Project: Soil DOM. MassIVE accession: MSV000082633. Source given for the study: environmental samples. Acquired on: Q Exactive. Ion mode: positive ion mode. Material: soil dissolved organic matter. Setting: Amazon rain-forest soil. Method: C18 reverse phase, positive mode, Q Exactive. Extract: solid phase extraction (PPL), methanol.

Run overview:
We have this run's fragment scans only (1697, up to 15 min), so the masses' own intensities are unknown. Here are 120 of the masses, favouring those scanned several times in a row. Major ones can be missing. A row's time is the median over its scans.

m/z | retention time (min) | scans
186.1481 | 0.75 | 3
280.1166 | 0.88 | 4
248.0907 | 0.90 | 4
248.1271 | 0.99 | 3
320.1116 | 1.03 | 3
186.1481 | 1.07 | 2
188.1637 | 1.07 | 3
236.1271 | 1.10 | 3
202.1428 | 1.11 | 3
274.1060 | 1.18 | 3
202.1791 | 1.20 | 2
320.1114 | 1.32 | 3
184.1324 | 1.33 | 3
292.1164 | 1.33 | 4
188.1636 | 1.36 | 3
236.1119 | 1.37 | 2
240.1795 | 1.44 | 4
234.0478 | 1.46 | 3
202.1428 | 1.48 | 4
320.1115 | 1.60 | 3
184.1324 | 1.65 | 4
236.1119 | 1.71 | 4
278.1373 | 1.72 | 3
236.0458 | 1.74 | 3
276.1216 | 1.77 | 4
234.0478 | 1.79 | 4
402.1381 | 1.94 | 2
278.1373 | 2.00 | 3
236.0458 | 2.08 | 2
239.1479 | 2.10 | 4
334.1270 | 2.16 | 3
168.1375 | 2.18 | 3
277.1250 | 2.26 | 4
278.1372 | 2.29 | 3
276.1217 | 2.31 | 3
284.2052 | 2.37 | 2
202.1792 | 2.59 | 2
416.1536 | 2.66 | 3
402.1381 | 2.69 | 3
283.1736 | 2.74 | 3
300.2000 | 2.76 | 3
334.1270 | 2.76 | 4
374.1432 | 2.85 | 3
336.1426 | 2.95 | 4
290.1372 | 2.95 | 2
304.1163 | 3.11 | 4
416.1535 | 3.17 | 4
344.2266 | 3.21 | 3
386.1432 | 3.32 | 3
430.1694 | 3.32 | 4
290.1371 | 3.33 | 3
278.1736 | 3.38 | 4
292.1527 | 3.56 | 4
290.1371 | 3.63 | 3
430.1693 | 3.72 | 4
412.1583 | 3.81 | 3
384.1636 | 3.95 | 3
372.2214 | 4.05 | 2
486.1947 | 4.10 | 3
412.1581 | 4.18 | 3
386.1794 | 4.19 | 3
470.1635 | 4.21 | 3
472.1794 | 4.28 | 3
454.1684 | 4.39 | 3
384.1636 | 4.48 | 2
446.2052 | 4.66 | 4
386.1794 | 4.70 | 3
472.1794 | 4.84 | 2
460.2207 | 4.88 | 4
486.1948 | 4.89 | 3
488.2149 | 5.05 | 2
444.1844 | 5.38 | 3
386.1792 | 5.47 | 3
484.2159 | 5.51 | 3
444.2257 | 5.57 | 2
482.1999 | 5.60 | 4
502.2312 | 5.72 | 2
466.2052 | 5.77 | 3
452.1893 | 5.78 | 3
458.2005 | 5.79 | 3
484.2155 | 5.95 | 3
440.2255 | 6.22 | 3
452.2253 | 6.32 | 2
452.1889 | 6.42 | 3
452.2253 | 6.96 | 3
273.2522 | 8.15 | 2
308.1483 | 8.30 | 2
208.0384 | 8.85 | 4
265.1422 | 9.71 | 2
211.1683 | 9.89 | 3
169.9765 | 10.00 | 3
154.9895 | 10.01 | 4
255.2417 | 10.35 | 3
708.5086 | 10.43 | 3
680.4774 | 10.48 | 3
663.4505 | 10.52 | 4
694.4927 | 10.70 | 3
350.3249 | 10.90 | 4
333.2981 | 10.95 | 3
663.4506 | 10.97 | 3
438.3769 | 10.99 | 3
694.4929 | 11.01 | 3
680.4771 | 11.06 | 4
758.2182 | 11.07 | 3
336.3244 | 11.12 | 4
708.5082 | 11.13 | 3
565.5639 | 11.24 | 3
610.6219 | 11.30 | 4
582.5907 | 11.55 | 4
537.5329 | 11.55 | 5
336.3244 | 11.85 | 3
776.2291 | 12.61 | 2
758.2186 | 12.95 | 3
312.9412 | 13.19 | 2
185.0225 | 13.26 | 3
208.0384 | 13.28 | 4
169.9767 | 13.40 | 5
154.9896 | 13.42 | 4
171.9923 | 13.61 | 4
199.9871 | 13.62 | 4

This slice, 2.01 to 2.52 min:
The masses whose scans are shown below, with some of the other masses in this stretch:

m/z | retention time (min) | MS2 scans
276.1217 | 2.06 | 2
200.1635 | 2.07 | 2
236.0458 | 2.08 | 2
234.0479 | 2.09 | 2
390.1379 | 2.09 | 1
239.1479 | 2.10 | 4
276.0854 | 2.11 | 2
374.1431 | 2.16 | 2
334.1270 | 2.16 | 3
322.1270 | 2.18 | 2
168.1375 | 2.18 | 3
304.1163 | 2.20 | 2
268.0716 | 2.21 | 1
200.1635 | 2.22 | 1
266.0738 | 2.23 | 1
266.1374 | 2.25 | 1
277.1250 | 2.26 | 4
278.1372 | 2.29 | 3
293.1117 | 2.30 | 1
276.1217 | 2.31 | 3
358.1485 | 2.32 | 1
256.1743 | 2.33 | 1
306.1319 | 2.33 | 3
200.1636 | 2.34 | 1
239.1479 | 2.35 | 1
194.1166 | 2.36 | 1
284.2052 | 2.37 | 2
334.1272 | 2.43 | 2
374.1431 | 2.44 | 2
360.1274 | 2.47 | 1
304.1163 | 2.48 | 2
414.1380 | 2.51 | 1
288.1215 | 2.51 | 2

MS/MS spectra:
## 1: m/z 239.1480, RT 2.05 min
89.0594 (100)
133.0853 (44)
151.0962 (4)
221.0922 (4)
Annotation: Likely pentaethylene glycol, OCCOCCOCCOCCOCCO (C10H22O6, [M+H]+). Estimated probability 0.85. Likely class: Organooxygen compounds.
Chance of each structure for C10H22O6 [M+H]+: pentaethylene glycol, OCCOCCOCCOCCOCCO, p=85%; not listed, p=15%
Peaks: m/z 89.0594 C4H9O2+ (*CCOCCO); m/z 133.0853 C6H13O3+ (*CCOCCOCCO)

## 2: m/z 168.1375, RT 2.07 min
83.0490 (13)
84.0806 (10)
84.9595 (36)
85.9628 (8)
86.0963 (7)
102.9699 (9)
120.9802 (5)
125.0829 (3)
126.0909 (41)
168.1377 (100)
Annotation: Composition C10H18NO+; not identified further. Estimated probability 1.00.
Peaks: m/z 83.0490 C5H7O+ (C5H11N lost); m/z 84.0806 C5H10N+ (C5H8O lost); m/z 86.0963 C5H12N+ (C5H6O lost); m/z 126.0909 C7H12NO+ (C3H6 lost); m/z 168.1377 C10H18NO+ precursor

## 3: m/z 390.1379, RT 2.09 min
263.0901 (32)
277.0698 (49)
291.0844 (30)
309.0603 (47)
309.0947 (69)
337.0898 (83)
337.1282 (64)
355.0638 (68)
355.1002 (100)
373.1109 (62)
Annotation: Tentative composition C16H24NO10+. Estimated probability 0.85.
Peaks: m/z 263.0901 C14H15O5+; m/z 277.0698 C14H13O6+; m/z 291.0844 C15H15O6+; m/z 309.0947 C15H17O7+; m/z 337.0898 C16H17O8+ (2 H2O + NH3 lost); m/z 355.1002 C16H19O9+ (H2O + NH3 lost); m/z 373.1109 C16H21O10+ (NH3 lost)

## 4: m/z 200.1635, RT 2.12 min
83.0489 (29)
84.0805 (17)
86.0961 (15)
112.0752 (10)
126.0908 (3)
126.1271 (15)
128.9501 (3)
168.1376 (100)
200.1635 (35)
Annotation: Composition C11H22NO2+; not identified further. Estimated probability 0.99.
Peaks: m/z 83.0489 C5H7O+; m/z 84.0805 C5H10N+; m/z 86.0961 C5H12N+; m/z 112.0752 C6H10NO+ (C5H12O lost); m/z 126.1271 C8H16N+ (C3H6O2 lost); m/z 168.1376 C10H18NO+ (CH4O lost); m/z 200.1635 C11H22NO2+ precursor

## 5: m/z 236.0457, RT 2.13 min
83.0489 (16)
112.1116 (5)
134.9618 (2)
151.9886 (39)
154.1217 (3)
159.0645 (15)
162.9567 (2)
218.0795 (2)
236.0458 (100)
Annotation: Fragments with one fitting formula: 159.0645 C7H11O4+, 83.0489 C5H7O+.

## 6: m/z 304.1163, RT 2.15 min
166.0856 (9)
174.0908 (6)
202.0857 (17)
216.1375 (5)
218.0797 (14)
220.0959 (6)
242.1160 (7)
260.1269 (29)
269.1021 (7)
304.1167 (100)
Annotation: Tentative composition C16H18NO5+. Estimated probability 0.80.
Peaks: m/z 166.0856 C9H12NO2+; m/z 174.0908 C11H12NO+; m/z 202.0857 C12H12NO2+; m/z 216.1375 C14H18NO+ (C2O4 lost); m/z 218.0797 C12H12NO3+ (C4H6O2 lost); m/z 220.0959 C12H14NO3+ (C4H4O2 lost); m/z 242.1160 C15H16NO2+ (CH2O3 lost); m/z 260.1269 C15H18NO3+ (CO2 lost); m/z 304.1167 C16H18NO5+ precursor

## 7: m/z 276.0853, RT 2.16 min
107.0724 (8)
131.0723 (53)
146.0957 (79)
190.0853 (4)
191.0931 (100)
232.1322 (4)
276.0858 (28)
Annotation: Tentative composition C14H14NO5+. Another ion of the same compound would help confirm this. Estimated probability 0.78.
Peaks: m/z 131.0723 C9H9N+•; m/z 146.0957 C10H12N+; m/z 191.0931 C11H13NO2+•; m/z 276.0858 C14H14NO5+ precursor

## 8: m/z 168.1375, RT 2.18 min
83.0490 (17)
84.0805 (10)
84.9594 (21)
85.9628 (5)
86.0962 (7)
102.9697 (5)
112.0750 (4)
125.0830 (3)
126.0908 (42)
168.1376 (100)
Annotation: Composition C10H18NO+; not identified further. Estimated probability 1.00.
Peaks: m/z 83.0490 C5H7O+ (C5H11N lost); m/z 84.0805 C5H10N+ (C5H8O lost); m/z 86.0962 C5H12N+ (C5H6O lost); m/z 112.0750 C6H10NO+ (C4H8 lost); m/z 126.0908 C7H12NO+ (C3H6 lost); m/z 168.1376 C10H18NO+ precursor

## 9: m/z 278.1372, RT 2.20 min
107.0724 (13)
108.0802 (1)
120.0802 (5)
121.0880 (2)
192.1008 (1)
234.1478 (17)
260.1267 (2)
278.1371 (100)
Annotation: Composition C15H20NO4+; not identified further. Estimated probability 0.99.
Peaks: m/z 107.0724 C7H9N+•; m/z 120.0802 C8H10N+; m/z 121.0880 C8H11N+•; m/z 192.1008 C11H14NO2+ (C4H6O2 lost); m/z 234.1478 C14H20NO2+ (CO2 lost); m/z 260.1267 C15H18NO3+ (H2O lost); m/z 278.1371 C15H20NO4+ precursor

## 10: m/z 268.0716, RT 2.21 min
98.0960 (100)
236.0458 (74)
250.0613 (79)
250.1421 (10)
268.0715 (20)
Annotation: Precursor loses H2O to 250.0613, CH4O to 236.0458. Tentative formulas, best first: C12H15NO4P+ 0.88. Top candidate: [M+H]+ of C12H14NO4P. Assuming C12H15NO4P+: peaks explained: 250.0613 C12H13NO3P+, 236.0458 C11H11NO3P+, 98.0960 C6H12N+.

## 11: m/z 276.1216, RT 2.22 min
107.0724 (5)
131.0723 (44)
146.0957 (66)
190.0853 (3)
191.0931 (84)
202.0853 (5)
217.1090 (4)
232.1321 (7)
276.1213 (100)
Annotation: Composition C15H18NO4+; not identified further. Estimated probability 0.96.
Peaks: m/z 131.0723 C9H9N+•; m/z 146.0957 C10H12N+; m/z 191.0931 C11H13NO2+•; m/z 202.0853 C12H12NO2+ (C3H6O2 lost); m/z 232.1321 C14H18NO2+ (CO2 lost); m/z 276.1213 C15H18NO4+ precursor

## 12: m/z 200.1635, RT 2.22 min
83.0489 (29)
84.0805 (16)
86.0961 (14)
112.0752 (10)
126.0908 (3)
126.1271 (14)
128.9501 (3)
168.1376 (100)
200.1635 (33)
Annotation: Composition C11H22NO2+; not identified further. Estimated probability 0.99.
Peaks: m/z 83.0489 C5H7O+; m/z 84.0805 C5H10N+; m/z 86.0961 C5H12N+; m/z 112.0752 C6H10NO+ (C5H12O lost); m/z 126.1271 C8H16N+ (C3H6O2 lost); m/z 168.1376 C10H18NO+ (CH4O lost); m/z 200.1635 C11H22NO2+ precursor

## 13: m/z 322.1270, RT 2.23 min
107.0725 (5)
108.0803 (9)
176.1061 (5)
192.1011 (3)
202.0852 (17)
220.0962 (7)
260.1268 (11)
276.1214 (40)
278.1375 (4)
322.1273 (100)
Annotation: Likely formula C16H19NO6 ([M+H]+, ion C16H20NO6+). Estimated probability 0.74.
Peaks: m/z 107.0725 C7H9N+•; m/z 108.0803 C7H10N+; m/z 176.1061 C11H14NO+; m/z 192.1011 C11H14NO2+; m/z 202.0852 C12H12NO2+; m/z 220.0962 C12H14NO3+; m/z 260.1268 C15H18NO3+ (CH2O3 lost); m/z 276.1214 C15H18NO4+ (CH2O2 lost); m/z 278.1375 C15H20NO4+ (CO2 lost); m/z 322.1273 C16H20NO6+ precursor

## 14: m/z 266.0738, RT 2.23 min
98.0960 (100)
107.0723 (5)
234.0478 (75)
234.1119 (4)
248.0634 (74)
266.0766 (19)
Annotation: Precursor loses H2O to 248.0634, CH4O to 234.0478. Tentative formulas, best first: C11H15ClF2NO2+ 0.76; C10H21BrNO2+ 0.16. Top candidate: [M+H]+ of C11H14ClF2NO2. Assuming C11H15ClF2NO2+: fragments: 248.0634 C11H13ClF2NO+, 234.0478 C10H11ClF2NO+, 98.0960 C6H12N+.

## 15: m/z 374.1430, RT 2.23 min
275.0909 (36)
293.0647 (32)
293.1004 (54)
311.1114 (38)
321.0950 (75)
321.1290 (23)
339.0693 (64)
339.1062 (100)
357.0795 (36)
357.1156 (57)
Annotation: Likely formula C16H20O9 ([M+NH4]+, ion C16H24NO9+). Estimated probability 0.94.
Peaks: m/z 275.0909 C15H15O5+; m/z 293.0647 C14H13O7+; m/z 293.1004 C15H17O6+; m/z 311.1114 C15H19O7+ (CH5NO2 lost); m/z 321.0950 C16H17O7+ (2 H2O + NH3 lost); m/z 339.1062 C16H19O8+ (H2O + NH3 lost); m/z 357.1156 C16H21O9+ (NH3 lost)

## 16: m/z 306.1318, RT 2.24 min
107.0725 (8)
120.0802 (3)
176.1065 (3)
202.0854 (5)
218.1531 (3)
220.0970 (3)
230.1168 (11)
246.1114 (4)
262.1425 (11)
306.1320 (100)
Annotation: Composition C16H20NO5+; not identified further. Estimated probability 0.99.
Peaks: m/z 107.0725 C7H9N+•; m/z 120.0802 C8H10N+; m/z 176.1065 C11H14NO+; m/z 202.0854 C12H12NO2+; m/z 218.1531 C14H20NO+ (C2O4 lost); m/z 230.1168 C14H16NO2+ (C2H4O3 lost); m/z 246.1114 C14H16NO3+ (C2H4O2 lost); m/z 262.1425 C15H20NO3+ (CO2 lost); m/z 306.1320 C16H20NO5+ precursor

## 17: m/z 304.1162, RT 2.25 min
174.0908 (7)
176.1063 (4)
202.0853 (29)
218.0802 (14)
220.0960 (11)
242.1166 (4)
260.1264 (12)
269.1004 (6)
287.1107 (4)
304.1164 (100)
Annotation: Tentative composition C16H18NO5+. Estimated probability 0.80.
Peaks: m/z 174.0908 C11H12NO+; m/z 176.1063 C11H14NO+; m/z 202.0853 C12H12NO2+; m/z 218.0802 C12H12NO3+ (C4H6O2 lost); m/z 220.0960 C12H14NO3+ (C4H4O2 lost); m/z 242.1166 C15H16NO2+ (CH2O3 lost); m/z 260.1264 C15H18NO3+ (CO2 lost); m/z 304.1164 C16H18NO5+ precursor

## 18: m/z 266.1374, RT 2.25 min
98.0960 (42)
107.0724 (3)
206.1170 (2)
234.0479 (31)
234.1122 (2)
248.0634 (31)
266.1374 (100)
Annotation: Tentative composition C14H20NO4+.

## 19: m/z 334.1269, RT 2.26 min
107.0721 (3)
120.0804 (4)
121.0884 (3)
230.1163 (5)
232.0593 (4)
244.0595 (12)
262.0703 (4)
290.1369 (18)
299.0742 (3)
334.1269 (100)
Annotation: Tentative composition C17H20NO6+. Estimated probability 0.84.
Peaks: m/z 107.0721 C7H9N+•; m/z 120.0804 C8H10N+; m/z 121.0884 C8H11N+•; m/z 230.1163 C14H16NO2+; m/z 232.0593 C12H10NO4+; m/z 244.0595 C13H10NO4+ (C4H10O2 lost); m/z 262.0703 C13H12NO5+ (C4H8O lost); m/z 290.1369 C16H20NO4+ (CO2 lost); m/z 334.1269 C17H20NO6+ precursor

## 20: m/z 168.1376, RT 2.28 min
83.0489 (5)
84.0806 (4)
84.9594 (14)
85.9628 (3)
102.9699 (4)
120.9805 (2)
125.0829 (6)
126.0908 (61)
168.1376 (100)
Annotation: Composition C10H18NO+; not identified further. Estimated probability 1.00.
Peaks: m/z 83.0489 C5H7O+ (C5H11N lost); m/z 84.0806 C5H10N+ (C5H8O lost); m/z 126.0908 C7H12NO+ (C3H6 lost); m/z 168.1376 C10H18NO+ precursor

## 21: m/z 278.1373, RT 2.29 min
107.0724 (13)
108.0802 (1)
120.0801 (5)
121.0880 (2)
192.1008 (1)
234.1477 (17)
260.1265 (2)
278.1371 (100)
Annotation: Composition C15H20NO4+; not identified further. Estimated probability 0.99.
Peaks: m/z 107.0724 C7H9N+•; m/z 120.0801 C8H10N+; m/z 121.0880 C8H11N+•; m/z 192.1008 C11H14NO2+ (C4H6O2 lost); m/z 234.1477 C14H20NO2+ (CO2 lost); m/z 260.1265 C15H18NO3+ (H2O lost); m/z 278.1371 C15H20NO4+ precursor

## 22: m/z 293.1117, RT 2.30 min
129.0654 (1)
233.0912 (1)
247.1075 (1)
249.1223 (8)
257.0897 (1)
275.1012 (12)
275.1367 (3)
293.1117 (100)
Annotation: Composition C14H17N2O5+; not identified further. Estimated probability 0.99.
Peaks: m/z 129.0654 C5H9N2O2+; m/z 233.0912 C12H13N2O3+ (C2H4O2 lost); m/z 247.1075 C13H15N2O3+ (CH2O2 lost); m/z 249.1223 C13H17N2O3+ (CO2 lost); m/z 275.1012 C14H15N2O4+ (H2O lost); m/z 293.1117 C14H17N2O5+ precursor

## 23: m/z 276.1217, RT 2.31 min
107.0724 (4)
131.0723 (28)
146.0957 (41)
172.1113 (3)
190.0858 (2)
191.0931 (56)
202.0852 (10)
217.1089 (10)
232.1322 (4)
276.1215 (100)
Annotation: Composition C15H18NO4+; not identified further. Estimated probability 0.96.
Peaks: m/z 131.0723 C9H9N+•; m/z 146.0957 C10H12N+; m/z 172.1113 C12H14N+; m/z 191.0931 C11H13NO2+•; m/z 202.0852 C12H12NO2+ (C3H6O2 lost); m/z 217.1089 C13H15NO2+•; m/z 232.1322 C14H18NO2+ (CO2 lost); m/z 276.1215 C15H18NO4+ precursor

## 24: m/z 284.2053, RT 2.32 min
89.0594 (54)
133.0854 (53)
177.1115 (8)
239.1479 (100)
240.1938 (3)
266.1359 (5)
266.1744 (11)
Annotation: [M+NH4]+ of C12H26O6; best candidate, uncertain: 3,6,9,12,15-Pentaoxaheptadecan-1-ol, CCOCCOCCOCCOCCOCCO. Estimated probability 0.53. Likely class: Organooxygen compounds.
Chance of each structure for C12H26O6 [M+NH4]+: 3,6,9,12,15-Pentaoxaheptadecan-1-ol, CCOCCOCCOCCOCCOCCO, p=53%; not listed, p=47%
Peaks: m/z 89.0594 C4H9O2+; m/z 133.0854 C6H13O3+; m/z 239.1479 C10H23O6+ (C2H7N lost)

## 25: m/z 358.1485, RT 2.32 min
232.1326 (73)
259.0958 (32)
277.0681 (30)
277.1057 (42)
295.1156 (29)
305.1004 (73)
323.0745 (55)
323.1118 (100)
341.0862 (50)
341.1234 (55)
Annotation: Tentative composition C16H24NO8+. Estimated probability 0.84.
Peaks: m/z 232.1326 C14H18NO2+; m/z 259.0958 C15H15O4+; m/z 277.1057 C15H17O5+; m/z 295.1156 C15H19O6+ (CH5NO2 lost); m/z 305.1004 C16H17O6+ (2 H2O + NH3 lost); m/z 323.1118 C16H19O7+ (H2O + NH3 lost)

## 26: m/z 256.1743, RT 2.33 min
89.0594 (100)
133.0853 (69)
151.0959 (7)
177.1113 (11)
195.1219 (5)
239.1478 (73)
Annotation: pentaethylene glycol, OCCOCCOCCOCCOCCO; C10H22O6, [M+NH4]+. No standard was run. Estimated probability 0.91. Likely class: Organooxygen compounds.
Chance of each structure for C10H22O6 [M+NH4]+: pentaethylene glycol, OCCOCCOCCOCCOCCO, p=91%; not listed, p=9%
Peaks: m/z 89.0594 C4H9O2+ (*CCOCCO); m/z 133.0853 C6H13O3+ (*CCOCCOCCO); m/z 151.0959 C6H15O4+ (*OCCOCCOCCO); m/z 177.1113 C8H17O4+ (*CCOCCOCCOCCO); m/z 195.1219 C8H19O5+ (*OCCOCCOCCOCCO); m/z 239.1478 C10H23O6+ (NH3 lost)

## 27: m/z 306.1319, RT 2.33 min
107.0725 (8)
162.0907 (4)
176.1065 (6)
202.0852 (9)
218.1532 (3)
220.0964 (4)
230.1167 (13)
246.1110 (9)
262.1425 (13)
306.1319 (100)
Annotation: Composition C16H20NO5+; not identified further. Estimated probability 0.99.
Peaks: m/z 107.0725 C7H9N+•; m/z 162.0907 C10H12NO+; m/z 176.1065 C11H14NO+; m/z 202.0852 C12H12NO2+; m/z 218.1532 C14H20NO+ (C2O4 lost); m/z 220.0964 C12H14NO3+ (C4H6O2 lost); m/z 230.1167 C14H16NO2+ (C2H4O3 lost); m/z 246.1110 C14H16NO3+ (C2H4O2 lost); m/z 262.1425 C15H20NO3+ (CO2 lost); m/z 306.1319 C16H20NO5+ precursor

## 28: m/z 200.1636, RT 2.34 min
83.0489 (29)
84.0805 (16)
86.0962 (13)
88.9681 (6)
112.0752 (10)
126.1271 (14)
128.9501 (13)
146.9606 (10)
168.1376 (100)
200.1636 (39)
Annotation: Composition C11H22NO2+; not identified further. Estimated probability 0.99.
Peaks: m/z 83.0489 C5H7O+; m/z 84.0805 C5H10N+; m/z 86.0962 C5H12N+; m/z 112.0752 C6H10NO+ (C5H12O lost); m/z 126.1271 C8H16N+ (C3H6O2 lost); m/z 168.1376 C10H18NO+ (CH4O lost); m/z 200.1636 C11H22NO2+ precursor

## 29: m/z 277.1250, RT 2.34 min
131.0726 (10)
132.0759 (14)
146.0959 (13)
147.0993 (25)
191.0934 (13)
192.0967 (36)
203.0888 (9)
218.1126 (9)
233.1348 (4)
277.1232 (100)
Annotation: Composition C15H18NO4+; not identified further. The selected precursor is its M+1 isotope peak.

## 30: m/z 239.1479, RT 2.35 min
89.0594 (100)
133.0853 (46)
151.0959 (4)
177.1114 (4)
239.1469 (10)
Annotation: Appears at about the same time as scan 26, and together they fit one molecule, C10H22O6, as [M+NH4]+ there and [M+H]+ here. The ion is then C10H23O6+.
Peaks: m/z 89.0594 C4H9O2+; m/z 133.0853 C6H13O3+; m/z 151.0959 C6H15O4+ (C4H8O2 lost); m/z 177.1114 C8H17O4+ (C2H6O2 lost); m/z 239.1469 C10H23O6+ precursor

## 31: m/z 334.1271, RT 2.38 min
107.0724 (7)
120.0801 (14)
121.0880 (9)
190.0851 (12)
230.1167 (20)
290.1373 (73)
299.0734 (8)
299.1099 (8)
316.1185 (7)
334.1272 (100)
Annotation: Tentative composition C17H20NO6+. Estimated probability 0.84.
Peaks: m/z 120.0801 C8H10N+; m/z 121.0880 C8H11N+•; m/z 190.0851 C11H12NO2+; m/z 230.1167 C14H16NO2+; m/z 290.1373 C16H20NO4+ (CO2 lost); m/z 334.1272 C17H20NO6+ precursor

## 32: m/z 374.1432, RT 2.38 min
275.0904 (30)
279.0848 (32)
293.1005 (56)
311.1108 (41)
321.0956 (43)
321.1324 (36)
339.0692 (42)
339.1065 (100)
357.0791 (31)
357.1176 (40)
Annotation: Likely formula C16H20O9 ([M+NH4]+, ion C16H24NO9+). Estimated probability 0.96.
Peaks: m/z 275.0904 C15H15O5+; m/z 279.0848 C14H15O6+; m/z 293.1005 C15H17O6+; m/z 311.1108 C15H19O7+ (CH5NO2 lost); m/z 321.0956 C16H17O7+ (2 H2O + NH3 lost); m/z 339.1065 C16H19O8+ (H2O + NH3 lost); m/z 357.1176 C16H21O9+ (NH3 lost)

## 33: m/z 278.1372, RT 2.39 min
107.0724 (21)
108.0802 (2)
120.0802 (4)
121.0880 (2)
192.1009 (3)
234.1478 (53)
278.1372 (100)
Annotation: Composition C15H20NO4+; not identified further. Estimated probability 0.99.
Peaks: m/z 107.0724 C7H9N+•; m/z 120.0802 C8H10N+; m/z 192.1009 C11H14NO2+ (C4H6O2 lost); m/z 234.1478 C14H20NO2+ (CO2 lost); m/z 278.1372 C15H20NO4+ precursor

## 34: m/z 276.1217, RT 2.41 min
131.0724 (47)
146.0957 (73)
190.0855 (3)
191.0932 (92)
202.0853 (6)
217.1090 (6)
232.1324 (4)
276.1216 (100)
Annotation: Likely formula C15H17NO4 ([M+H]+, ion C15H18NO4+). Estimated probability 0.70.
Peaks: m/z 131.0724 C9H9N+•; m/z 146.0957 C10H12N+; m/z 191.0932 C11H13NO2+•; m/z 202.0853 C12H12NO2+ (C3H6O2 lost); m/z 232.1324 C14H18NO2+ (CO2 lost); m/z 276.1216 C15H18NO4+ precursor

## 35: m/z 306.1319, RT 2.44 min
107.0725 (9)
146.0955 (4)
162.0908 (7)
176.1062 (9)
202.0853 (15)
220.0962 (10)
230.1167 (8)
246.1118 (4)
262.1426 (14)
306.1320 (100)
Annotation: Composition C16H20NO5+; not identified further. Estimated probability 0.99.
Peaks: m/z 107.0725 C7H9N+•; m/z 146.0955 C10H12N+; m/z 162.0908 C10H12NO+; m/z 176.1062 C11H14NO+; m/z 202.0853 C12H12NO2+; m/z 220.0962 C12H14NO3+ (C4H6O2 lost); m/z 230.1167 C14H16NO2+ (C2H4O3 lost); m/z 246.1118 C14H16NO3+ (C2H4O2 lost); m/z 262.1426 C15H20NO3+ (CO2 lost); m/z 306.1320 C16H20NO5+ precursor

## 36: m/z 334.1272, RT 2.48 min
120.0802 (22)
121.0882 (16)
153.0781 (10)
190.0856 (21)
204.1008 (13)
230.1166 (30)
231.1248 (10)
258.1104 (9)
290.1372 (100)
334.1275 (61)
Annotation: Tentative composition C17H20NO6+. Estimated probability 0.84.
Peaks: m/z 120.0802 C8H10N+; m/z 121.0882 C8H11N+•; m/z 190.0856 C11H12NO2+; m/z 204.1008 C12H14NO2+; m/z 230.1166 C14H16NO2+; m/z 290.1372 C16H20NO4+ (CO2 lost); m/z 334.1275 C17H20NO6+ precursor

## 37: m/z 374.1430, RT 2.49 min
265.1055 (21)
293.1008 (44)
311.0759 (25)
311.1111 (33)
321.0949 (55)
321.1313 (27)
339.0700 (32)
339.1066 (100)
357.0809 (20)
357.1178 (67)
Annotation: Likely formula C16H20O9 ([M+NH4]+, ion C16H24NO9+). Estimated probability 0.95.
Peaks: m/z 265.1055 C14H17O5+; m/z 293.1008 C15H17O6+; m/z 311.1111 C15H19O7+ (CH5NO2 lost); m/z 321.0949 C16H17O7+ (2 H2O + NH3 lost); m/z 339.1066 C16H19O8+ (H2O + NH3 lost)

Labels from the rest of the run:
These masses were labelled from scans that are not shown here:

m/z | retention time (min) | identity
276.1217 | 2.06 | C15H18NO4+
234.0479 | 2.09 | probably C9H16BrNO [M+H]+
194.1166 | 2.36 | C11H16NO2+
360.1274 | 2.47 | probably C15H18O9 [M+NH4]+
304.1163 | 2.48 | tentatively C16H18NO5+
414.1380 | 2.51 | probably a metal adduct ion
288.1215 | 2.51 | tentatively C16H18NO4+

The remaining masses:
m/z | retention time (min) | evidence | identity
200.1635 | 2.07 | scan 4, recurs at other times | C11H22NO2+ (perhaps background, or a peak's tail)
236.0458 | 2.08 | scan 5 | no label
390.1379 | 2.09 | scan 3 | tentatively C16H24NO10+
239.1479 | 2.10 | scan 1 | likely pentaethylene glycol, C10H22O6 [M+H]+, usually a lab contaminant
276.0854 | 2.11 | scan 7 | tentatively C14H14NO5+
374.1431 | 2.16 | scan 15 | probably C16H20O9 [M+NH4]+
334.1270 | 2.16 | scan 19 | tentatively C17H20NO6+
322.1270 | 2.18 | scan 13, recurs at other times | probably C16H19NO6 [M+H]+ (perhaps background, or a peak's tail)
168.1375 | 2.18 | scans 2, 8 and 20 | C10H18NO+
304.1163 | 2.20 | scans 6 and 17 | tentatively C16H18NO5+
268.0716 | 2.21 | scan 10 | no label
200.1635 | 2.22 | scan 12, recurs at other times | C11H22NO2+ (perhaps background, or a peak's tail)
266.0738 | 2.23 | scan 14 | no label
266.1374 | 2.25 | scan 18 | tentatively C14H20NO4+
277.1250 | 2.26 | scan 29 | perhaps an isotope peak of C15H18NO4+
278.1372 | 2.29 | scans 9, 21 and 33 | C15H20NO4+
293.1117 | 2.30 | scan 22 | C14H17N2O5+
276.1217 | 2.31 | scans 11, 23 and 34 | probably C15H17NO4 [M+H]+
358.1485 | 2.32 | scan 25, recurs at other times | tentatively C16H24NO8+ (perhaps background, or a peak's tail)
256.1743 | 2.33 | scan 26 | pentaethylene glycol, C10H22O6 [M+NH4]+, usually a lab contaminant
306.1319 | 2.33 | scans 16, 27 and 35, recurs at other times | C16H20NO5+ (perhaps background, or a peak's tail)
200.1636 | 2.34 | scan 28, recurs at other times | C11H22NO2+ (perhaps background, or a peak's tail)
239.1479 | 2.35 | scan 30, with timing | probably [M+H]+ of the molecule that gives 256.1743 (pentaethylene glycol), usually a lab contaminant
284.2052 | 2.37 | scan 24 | tentatively 3,6,9,12,15-Pentaoxaheptadecan-1-ol, C12H26O6 [M+NH4]+, usually a lab contaminant
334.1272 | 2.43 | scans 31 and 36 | tentatively C17H20NO6+
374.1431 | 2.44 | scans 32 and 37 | probably C16H20O9 [M+NH4]+

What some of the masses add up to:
- At 2.33 min, 2 masses probably come from one molecule, pentaethylene glycol (C10H22O6), usually a lab contaminant: 256.1743 [M+NH4]+ and 239.1479 [M+H]+.